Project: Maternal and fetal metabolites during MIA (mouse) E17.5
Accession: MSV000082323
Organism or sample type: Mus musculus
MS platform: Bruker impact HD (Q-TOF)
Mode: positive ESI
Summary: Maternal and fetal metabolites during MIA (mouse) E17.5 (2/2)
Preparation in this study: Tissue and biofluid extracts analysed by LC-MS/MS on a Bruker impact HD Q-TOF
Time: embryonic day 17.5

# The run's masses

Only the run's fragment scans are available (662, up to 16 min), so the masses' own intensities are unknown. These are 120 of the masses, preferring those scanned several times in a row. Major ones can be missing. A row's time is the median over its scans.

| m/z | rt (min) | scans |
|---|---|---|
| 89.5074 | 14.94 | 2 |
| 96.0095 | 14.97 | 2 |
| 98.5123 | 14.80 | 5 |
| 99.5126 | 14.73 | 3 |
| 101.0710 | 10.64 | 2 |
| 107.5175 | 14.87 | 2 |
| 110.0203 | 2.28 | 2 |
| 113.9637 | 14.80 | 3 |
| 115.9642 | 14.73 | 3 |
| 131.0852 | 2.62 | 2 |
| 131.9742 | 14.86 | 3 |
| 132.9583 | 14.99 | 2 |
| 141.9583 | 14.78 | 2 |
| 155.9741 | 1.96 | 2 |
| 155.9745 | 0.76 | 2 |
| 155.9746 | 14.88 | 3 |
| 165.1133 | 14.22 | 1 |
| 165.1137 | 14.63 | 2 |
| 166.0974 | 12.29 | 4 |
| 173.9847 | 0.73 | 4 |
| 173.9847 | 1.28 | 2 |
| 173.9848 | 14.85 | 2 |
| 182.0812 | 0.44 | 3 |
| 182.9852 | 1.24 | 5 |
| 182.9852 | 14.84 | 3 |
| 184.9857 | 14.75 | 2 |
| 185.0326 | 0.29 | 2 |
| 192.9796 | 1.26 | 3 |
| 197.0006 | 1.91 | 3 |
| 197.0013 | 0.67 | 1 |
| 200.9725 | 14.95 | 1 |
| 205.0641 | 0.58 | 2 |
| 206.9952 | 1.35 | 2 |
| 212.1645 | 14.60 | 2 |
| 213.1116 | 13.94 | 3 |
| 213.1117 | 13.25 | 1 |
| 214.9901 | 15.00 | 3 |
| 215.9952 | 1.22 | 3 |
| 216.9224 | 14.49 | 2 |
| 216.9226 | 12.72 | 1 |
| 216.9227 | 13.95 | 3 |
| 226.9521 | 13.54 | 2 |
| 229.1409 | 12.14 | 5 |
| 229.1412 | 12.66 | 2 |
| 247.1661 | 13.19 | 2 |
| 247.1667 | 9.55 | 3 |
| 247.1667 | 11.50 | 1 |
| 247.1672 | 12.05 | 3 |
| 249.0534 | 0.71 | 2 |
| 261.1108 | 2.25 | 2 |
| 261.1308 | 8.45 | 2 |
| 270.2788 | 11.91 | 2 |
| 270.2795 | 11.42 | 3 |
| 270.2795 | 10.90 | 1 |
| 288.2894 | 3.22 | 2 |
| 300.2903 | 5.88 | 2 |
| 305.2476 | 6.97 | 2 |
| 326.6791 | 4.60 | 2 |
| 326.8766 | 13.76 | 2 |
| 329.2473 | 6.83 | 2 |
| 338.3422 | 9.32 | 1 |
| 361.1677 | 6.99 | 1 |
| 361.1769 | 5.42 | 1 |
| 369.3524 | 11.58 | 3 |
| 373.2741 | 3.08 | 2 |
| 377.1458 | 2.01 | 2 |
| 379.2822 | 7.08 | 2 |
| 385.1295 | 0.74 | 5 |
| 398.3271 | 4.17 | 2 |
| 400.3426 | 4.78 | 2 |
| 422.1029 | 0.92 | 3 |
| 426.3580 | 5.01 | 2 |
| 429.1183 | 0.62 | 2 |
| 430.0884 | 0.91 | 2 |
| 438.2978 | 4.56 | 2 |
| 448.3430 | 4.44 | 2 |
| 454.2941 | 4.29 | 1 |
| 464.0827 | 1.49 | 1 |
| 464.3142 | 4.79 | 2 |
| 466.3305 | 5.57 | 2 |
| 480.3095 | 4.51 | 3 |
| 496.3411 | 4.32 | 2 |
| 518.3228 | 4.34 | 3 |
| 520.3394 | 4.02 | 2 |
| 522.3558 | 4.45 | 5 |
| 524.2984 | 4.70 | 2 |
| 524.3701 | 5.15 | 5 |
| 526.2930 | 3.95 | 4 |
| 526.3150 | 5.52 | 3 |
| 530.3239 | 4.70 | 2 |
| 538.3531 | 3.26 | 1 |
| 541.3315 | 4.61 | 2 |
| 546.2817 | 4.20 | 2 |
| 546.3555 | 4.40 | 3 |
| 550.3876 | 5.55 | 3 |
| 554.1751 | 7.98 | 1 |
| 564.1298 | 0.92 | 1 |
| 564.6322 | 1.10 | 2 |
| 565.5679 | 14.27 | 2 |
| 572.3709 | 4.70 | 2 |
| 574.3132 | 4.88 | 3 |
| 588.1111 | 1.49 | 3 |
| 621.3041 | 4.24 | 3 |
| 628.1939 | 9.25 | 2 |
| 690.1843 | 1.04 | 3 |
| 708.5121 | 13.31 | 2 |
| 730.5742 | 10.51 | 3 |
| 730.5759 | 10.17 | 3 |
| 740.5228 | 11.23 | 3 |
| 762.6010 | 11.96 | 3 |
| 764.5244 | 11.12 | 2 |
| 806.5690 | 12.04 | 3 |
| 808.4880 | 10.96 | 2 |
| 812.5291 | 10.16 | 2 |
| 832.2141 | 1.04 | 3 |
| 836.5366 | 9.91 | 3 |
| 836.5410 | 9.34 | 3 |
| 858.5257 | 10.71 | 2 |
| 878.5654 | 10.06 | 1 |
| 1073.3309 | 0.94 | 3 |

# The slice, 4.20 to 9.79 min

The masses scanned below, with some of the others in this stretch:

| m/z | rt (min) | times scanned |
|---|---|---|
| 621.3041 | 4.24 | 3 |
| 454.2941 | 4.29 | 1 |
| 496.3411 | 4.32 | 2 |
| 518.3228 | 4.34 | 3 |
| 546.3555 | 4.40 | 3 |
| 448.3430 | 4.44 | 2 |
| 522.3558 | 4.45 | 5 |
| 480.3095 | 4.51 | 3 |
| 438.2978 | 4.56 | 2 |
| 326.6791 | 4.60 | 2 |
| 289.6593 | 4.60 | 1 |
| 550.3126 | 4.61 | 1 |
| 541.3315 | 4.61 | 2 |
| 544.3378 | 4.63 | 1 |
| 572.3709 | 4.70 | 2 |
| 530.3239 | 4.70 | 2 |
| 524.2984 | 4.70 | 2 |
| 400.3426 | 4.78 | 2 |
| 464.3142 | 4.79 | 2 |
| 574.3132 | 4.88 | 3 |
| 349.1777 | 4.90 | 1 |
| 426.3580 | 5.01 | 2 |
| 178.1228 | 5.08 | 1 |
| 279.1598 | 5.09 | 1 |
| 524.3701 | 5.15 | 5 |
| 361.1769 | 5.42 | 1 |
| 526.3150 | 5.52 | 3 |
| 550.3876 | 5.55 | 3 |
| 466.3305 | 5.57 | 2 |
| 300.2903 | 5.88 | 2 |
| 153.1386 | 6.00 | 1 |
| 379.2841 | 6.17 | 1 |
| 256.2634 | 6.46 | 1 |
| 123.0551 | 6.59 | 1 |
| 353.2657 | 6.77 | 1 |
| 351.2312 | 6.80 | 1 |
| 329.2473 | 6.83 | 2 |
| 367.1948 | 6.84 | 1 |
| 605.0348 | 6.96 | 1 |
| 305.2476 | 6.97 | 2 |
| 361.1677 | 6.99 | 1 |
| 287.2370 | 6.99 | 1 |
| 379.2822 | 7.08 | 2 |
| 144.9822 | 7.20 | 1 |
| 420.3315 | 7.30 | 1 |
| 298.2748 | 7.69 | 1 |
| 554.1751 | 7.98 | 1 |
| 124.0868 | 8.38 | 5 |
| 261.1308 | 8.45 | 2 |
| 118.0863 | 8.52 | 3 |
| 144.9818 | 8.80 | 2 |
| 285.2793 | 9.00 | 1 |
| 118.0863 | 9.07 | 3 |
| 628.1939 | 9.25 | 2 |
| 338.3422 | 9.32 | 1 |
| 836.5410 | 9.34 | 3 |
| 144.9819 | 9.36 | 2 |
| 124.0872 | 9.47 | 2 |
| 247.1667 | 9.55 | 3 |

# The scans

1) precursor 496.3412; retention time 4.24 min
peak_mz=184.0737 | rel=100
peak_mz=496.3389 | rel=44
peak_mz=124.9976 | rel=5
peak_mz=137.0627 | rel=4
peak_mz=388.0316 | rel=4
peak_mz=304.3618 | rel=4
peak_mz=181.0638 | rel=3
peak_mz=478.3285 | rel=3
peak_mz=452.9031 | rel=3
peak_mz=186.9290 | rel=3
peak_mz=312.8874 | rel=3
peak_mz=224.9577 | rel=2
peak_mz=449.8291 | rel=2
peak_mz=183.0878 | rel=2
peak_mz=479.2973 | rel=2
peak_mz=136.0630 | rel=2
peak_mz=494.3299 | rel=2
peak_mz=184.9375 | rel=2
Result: Composition C24H51NO7P+; not identified further. Class: Glycerophospholipids.
Peak formulas, by exact mass:
- 184.0737 = C5H15NO4P+
- 496.3389 = C24H51NO7P+ precursor

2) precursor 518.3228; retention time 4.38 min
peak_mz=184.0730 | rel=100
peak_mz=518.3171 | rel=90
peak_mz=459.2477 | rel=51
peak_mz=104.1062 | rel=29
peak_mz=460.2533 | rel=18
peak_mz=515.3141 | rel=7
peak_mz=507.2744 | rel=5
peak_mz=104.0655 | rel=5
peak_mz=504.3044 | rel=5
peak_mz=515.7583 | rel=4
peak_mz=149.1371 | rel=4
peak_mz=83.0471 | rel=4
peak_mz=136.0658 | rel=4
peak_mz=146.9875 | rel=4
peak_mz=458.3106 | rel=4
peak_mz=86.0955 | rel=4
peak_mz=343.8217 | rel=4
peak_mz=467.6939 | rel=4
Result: Composition C24H50NNaO7P+; not identified further.
Peak formulas, by exact mass:
- 83.0471 = C3H8NaO+
- 104.1062 = C5H14NO+
- 459.2477 = C21H41NaO7P+ loss of C3H9N
- 504.3044 = C23H48NNaO7P+ loss of CH2
- 518.3171 = C24H50NNaO7P+ precursor

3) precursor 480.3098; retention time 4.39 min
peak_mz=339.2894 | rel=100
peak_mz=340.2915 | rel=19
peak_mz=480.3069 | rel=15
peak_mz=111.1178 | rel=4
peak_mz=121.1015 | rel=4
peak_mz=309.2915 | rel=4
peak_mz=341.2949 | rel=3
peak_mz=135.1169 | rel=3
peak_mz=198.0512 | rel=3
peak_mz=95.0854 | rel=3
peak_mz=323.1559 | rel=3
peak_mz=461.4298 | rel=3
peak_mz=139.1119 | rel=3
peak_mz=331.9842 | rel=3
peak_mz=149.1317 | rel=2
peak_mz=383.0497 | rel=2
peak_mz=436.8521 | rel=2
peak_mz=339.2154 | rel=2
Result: [M+H]+ of LPE 18:1, C23H46NO7P (rule-based lipid annotation).
Peak formulas, by exact mass:
- 111.1178 = C8H15+
- 339.2894 = C21H39O3+
- 480.3069 = C23H47NO7P+ precursor

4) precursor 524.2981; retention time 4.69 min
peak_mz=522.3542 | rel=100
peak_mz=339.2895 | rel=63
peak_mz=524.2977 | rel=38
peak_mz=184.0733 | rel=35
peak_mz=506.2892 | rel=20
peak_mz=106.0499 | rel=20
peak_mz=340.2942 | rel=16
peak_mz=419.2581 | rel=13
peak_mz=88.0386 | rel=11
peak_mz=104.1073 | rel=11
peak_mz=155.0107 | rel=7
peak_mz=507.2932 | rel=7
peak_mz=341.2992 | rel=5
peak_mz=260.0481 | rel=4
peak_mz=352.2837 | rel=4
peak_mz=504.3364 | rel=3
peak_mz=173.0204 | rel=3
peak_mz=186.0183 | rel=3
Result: Composition C24H47NO9P+; not identified further.
Peak formulas, by exact mass:
- 88.0386 = C3H6NO2+
- 104.1073 = C5H14NO+
- 106.0499 = C3H8NO3+
- 155.0107 = C3H8O5P+
- 184.0733 = C5H15NO4P+
- 339.2895 = C21H39O3+
- 352.2837 = C21H38NO3+
- 419.2581 = C21H40O6P+
- 506.2892 = C24H45NO8P+ loss of H2O
- 524.2977 = C24H47NO9P+ precursor

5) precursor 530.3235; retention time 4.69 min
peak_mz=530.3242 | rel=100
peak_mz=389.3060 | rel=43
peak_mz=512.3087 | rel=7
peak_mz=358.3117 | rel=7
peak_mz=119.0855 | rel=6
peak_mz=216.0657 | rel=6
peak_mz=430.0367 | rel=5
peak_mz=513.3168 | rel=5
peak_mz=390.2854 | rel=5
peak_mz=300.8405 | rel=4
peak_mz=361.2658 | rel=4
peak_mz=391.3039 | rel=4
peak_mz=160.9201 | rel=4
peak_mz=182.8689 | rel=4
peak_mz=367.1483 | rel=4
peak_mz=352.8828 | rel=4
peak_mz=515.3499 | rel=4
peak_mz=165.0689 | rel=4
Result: Lipid: LPE 22:4 (C27H48NO7P, [M+H]+).
Peak formulas, by exact mass:
- 119.0855 = C9H11+
- 216.0657 = C12H10NO3+
- 358.3117 = C24H40NO+
- 389.3060 = C25H41O3+
- 530.3242 = C27H49NO7P+ precursor

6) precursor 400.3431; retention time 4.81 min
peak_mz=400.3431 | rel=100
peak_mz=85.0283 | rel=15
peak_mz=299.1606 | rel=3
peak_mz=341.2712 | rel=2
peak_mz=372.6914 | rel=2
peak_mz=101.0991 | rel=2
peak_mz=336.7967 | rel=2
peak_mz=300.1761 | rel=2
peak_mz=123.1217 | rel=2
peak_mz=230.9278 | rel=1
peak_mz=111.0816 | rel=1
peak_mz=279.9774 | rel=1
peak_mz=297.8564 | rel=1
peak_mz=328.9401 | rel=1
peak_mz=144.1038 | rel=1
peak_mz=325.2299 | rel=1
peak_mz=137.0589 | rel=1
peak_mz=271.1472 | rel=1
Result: Composition C23H46NO4+; not identified further.
Peak formulas, by exact mass:
- 85.0283 = C4H5O2+
- 111.0816 = C7H11O+
- 137.0589 = C8H9O2+
- 341.2712 = C20H37O4+ loss of C3H9N
- 400.3431 = C23H46NO4+ precursor

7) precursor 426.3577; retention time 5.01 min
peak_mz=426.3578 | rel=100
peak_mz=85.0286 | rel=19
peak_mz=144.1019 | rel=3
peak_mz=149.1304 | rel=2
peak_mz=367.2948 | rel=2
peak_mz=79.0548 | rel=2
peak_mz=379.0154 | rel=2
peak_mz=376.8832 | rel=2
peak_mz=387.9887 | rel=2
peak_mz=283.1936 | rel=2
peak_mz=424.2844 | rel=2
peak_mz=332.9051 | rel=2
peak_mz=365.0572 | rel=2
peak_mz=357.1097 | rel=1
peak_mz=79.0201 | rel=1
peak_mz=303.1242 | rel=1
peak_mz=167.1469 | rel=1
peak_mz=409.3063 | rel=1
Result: Composition C25H48NO4+; not identified further.
Peak formulas, by exact mass:
- 79.0548 = C6H7+
- 85.0286 = C4H5O2+
- 144.1019 = C7H14NO2+
- 426.3578 = C25H48NO4+ precursor

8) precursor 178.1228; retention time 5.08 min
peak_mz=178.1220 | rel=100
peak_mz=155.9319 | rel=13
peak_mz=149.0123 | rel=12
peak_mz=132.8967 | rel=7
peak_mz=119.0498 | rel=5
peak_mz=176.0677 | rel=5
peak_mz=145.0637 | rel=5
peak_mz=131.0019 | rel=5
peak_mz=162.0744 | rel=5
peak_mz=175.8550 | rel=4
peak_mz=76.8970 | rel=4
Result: Ion formula probably C11H16NO+.

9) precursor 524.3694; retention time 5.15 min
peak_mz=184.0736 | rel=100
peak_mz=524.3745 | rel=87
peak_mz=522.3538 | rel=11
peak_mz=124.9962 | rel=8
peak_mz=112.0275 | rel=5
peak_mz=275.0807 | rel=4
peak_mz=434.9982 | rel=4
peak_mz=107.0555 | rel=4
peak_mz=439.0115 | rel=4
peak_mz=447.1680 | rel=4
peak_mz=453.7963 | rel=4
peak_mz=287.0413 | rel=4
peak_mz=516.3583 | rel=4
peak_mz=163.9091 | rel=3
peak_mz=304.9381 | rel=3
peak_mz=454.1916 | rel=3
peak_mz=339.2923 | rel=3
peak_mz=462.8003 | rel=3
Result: Composition C26H55NO7P+; not identified further. Class: Glycerophospholipids.
Peak formulas, by exact mass:
- 184.0736 = C5H15NO4P+
- 524.3745 = C26H55NO7P+ precursor

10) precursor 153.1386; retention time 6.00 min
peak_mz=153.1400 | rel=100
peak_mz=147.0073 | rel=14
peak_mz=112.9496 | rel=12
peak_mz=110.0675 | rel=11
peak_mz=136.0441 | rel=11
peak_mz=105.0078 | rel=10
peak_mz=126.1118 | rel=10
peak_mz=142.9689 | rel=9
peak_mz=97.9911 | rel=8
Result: Ion formula probably C9H17N2+.

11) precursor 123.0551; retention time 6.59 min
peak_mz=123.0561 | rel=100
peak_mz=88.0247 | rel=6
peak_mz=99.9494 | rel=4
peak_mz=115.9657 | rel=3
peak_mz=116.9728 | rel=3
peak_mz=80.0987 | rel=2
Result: Ion C6H7N2O+, likely [M+H]+ of C6H6N2O; structure open.

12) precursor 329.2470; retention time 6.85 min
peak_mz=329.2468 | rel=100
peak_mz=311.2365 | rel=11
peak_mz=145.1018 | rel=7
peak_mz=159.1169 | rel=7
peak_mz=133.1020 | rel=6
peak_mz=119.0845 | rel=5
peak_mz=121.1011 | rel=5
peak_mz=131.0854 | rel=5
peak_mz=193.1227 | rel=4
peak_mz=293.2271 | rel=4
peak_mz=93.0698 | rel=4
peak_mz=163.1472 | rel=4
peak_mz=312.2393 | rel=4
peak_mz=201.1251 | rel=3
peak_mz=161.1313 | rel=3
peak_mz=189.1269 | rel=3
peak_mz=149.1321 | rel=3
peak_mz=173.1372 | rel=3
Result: Composition C22H33O2+; not identified further.
Peak formulas, by exact mass:
- 93.0698 = C7H9+
- 119.0845 = C9H11+
- 121.1011 = C9H13+
- 131.0854 = C10H11+
- 133.1020 = C10H13+
- 145.1018 = C11H13+
- 149.1321 = C11H17+
- 159.1169 = C12H15+
- 161.1313 = C12H17+
- 163.1472 = C12H19+
- 189.1269 = C13H17O+
- 193.1227 = C12H17O2+
- 293.2271 = C22H29+ loss of 2 H2O
- 311.2365 = C22H31O+ loss of H2O
- 329.2468 = C22H33O2+ precursor

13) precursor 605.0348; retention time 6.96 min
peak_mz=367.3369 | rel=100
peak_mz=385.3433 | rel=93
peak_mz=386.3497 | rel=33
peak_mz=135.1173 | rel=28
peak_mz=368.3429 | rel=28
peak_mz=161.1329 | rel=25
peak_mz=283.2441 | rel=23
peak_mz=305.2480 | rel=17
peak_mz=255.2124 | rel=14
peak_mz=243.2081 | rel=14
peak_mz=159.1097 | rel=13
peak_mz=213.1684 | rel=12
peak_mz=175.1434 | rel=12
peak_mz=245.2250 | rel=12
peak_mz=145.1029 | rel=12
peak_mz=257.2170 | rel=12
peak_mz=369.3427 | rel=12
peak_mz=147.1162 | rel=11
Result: Low-mass fragments fit 161.1329 C12H17+, 135.1173 C10H15+. Formula: undetermined. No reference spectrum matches.

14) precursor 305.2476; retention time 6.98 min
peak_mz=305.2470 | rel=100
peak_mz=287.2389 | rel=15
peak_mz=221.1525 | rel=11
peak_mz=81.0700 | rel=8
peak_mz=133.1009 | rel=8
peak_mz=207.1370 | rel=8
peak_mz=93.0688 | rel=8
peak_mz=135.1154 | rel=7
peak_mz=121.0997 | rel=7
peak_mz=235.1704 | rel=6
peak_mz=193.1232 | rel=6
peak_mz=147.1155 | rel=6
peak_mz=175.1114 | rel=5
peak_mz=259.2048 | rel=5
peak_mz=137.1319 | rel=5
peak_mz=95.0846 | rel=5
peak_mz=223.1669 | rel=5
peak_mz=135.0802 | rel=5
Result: Composition C20H33O2+; not identified further. Class: Fatty Acyls.
Peak formulas, by exact mass:
- 81.0700 = C6H9+
- 93.0688 = C7H9+
- 95.0846 = C7H11+
- 133.1009 = C10H13+
- 135.0802 = C9H11O+
- 137.1319 = C10H17+
- 147.1155 = C11H15+
- 175.1114 = C12H15O+
- 193.1232 = C12H17O2+
- 207.1370 = C13H19O2+ loss of C7H14
- 221.1525 = C14H21O2+ loss of C6H12
- 235.1704 = C15H23O2+ loss of C5H10
- 259.2048 = C18H27O+ loss of C2H6O
- 287.2389 = C20H31O+ loss of H2O
- 305.2470 = C20H33O2+ precursor

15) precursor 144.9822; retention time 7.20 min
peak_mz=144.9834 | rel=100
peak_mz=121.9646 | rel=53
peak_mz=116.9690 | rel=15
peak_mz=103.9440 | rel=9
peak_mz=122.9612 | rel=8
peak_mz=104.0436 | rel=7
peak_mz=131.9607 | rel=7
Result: Likely inorganic or metal-containing ion.

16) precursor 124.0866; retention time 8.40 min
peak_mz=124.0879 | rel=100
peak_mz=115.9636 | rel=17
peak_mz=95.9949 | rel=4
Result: Composition C6H10N3+; not identified further. A better scan would help confirm this.

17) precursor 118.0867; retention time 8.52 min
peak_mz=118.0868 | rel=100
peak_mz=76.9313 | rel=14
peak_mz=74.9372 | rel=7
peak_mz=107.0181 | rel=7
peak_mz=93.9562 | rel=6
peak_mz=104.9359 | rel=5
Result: Ion formula probably C5H12NO2+.

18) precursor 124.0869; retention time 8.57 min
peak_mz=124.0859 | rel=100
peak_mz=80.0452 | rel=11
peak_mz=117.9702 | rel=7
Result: Ion formula probably C6H10N3+. A better scan would help confirm this.

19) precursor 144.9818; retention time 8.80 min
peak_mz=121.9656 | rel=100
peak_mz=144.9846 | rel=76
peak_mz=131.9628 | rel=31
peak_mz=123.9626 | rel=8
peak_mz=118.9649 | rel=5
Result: Likely inorganic or metal-containing ion.

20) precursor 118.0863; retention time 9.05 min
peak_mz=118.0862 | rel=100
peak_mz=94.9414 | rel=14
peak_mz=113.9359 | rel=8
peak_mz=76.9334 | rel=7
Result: Composition C5H12NO2+; not identified further.

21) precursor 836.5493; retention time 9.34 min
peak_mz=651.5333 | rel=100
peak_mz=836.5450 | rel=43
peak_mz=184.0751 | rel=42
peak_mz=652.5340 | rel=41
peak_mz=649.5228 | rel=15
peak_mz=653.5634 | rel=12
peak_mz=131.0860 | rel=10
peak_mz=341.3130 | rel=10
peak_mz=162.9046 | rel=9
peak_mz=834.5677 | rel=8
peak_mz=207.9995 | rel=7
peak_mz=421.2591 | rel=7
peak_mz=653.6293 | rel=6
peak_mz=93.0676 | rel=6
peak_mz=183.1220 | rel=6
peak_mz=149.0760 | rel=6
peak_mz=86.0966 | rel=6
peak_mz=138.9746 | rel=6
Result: Ion formula probably C46H79NO10P+.

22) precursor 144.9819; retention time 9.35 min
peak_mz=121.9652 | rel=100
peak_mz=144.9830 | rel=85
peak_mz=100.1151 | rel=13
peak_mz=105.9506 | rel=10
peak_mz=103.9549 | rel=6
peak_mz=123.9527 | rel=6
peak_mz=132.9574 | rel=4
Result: Ion formula probably C2H7ClO3P+. A better scan would help confirm this. Much of the strong signal is not assigned to this ion.

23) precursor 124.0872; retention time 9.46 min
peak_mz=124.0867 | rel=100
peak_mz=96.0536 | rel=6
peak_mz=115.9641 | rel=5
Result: Ion formula probably C6H10N3+. A better scan would help confirm this.

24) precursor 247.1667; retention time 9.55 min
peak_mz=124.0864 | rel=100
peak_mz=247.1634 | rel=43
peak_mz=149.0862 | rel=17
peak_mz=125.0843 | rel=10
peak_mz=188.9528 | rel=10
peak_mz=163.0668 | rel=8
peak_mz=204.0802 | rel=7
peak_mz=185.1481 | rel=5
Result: Ion formula probably C12H19N6+. The call may need more than this one scan.
Peak formulas, by exact mass:
- 124.0864 = C6H10N3+

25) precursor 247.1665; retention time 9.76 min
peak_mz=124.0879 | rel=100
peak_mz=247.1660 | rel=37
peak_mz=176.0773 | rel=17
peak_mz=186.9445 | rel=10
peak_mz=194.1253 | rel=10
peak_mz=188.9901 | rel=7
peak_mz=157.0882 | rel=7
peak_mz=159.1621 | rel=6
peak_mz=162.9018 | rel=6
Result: Ion formula probably C12H19N6+. A better scan would help confirm this.
Peak formulas, by exact mass:
- 124.0879 = C6H10N3+
- 247.1660 = C12H19N6+ precursor

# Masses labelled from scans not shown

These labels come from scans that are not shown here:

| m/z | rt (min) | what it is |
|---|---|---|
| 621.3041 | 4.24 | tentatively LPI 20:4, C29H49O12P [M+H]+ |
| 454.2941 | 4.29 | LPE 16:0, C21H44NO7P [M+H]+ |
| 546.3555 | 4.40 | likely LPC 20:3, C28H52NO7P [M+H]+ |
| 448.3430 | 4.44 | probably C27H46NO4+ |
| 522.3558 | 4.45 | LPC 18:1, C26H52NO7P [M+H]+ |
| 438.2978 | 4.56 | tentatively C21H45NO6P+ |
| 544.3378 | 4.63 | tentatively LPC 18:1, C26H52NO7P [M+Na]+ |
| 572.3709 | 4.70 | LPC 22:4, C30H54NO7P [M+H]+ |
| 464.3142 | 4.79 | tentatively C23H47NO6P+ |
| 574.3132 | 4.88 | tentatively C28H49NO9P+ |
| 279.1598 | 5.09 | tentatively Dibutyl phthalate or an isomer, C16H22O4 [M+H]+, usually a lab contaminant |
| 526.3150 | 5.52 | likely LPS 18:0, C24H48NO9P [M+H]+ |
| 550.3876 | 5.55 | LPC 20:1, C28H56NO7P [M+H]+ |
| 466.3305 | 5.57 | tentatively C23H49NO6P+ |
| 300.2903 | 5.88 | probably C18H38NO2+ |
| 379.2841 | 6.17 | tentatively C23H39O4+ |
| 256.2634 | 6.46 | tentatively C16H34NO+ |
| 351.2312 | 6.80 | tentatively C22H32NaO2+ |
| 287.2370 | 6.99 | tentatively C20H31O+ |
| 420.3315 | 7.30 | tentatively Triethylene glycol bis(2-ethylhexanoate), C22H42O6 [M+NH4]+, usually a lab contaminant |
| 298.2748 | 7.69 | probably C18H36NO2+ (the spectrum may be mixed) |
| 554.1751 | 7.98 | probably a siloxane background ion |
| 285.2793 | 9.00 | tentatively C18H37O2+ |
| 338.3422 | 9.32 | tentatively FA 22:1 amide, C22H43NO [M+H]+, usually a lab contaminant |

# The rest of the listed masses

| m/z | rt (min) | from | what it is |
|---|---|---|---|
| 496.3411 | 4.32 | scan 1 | C24H51NO7P+ |
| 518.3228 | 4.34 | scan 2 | C24H50NNaO7P+ |
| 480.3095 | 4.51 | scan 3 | LPE 18:1, C23H46NO7P [M+H]+ |
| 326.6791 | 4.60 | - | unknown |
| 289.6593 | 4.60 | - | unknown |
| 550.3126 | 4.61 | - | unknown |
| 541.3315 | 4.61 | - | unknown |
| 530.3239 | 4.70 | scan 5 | LPE 22:4, C27H48NO7P [M+H]+ |
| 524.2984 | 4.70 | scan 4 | C24H47NO9P+ |
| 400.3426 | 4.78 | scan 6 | C23H46NO4+ |
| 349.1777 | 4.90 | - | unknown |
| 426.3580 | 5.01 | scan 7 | C25H48NO4+ |
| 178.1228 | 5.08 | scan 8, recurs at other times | tentatively C11H16NO+ (perhaps background, or a peak's tail) |
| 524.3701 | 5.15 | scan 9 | C26H55NO7P+ |
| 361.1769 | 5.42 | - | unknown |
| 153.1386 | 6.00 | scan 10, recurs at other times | tentatively C9H17N2+ (perhaps background, or a peak's tail) |
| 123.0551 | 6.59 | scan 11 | probably C6H6N2O [M+H]+ |
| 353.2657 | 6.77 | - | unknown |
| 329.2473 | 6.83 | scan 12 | C22H33O2+ |
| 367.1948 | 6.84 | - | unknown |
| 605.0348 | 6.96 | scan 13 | unknown |
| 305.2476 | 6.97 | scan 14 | C20H33O2+ |
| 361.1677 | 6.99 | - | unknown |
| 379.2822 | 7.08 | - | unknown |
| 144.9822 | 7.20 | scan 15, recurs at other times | probably an inorganic or metal-containing ion (perhaps background, or a peak's tail) |
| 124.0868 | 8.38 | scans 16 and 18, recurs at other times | probably C6H10N3+ (perhaps background, or a peak's tail) |
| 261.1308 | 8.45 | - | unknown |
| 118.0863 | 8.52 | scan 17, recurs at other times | tentatively C5H12NO2+ (perhaps background, or a peak's tail) |
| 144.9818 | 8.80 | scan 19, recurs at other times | probably an inorganic or metal-containing ion (perhaps background, or a peak's tail) |
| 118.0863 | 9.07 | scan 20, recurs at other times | probably C5H12NO2+ (perhaps background, or a peak's tail) |
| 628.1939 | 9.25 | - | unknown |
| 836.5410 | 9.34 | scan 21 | tentatively C46H79NO10P+ |
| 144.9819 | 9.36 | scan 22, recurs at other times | tentatively C2H7ClO3P+ (the spectrum may be mixed) (perhaps background, or a peak's tail) |
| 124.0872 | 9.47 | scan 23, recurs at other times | tentatively C6H10N3+ (perhaps background, or a peak's tail) |
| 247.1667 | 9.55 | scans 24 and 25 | tentatively C12H19N6+ |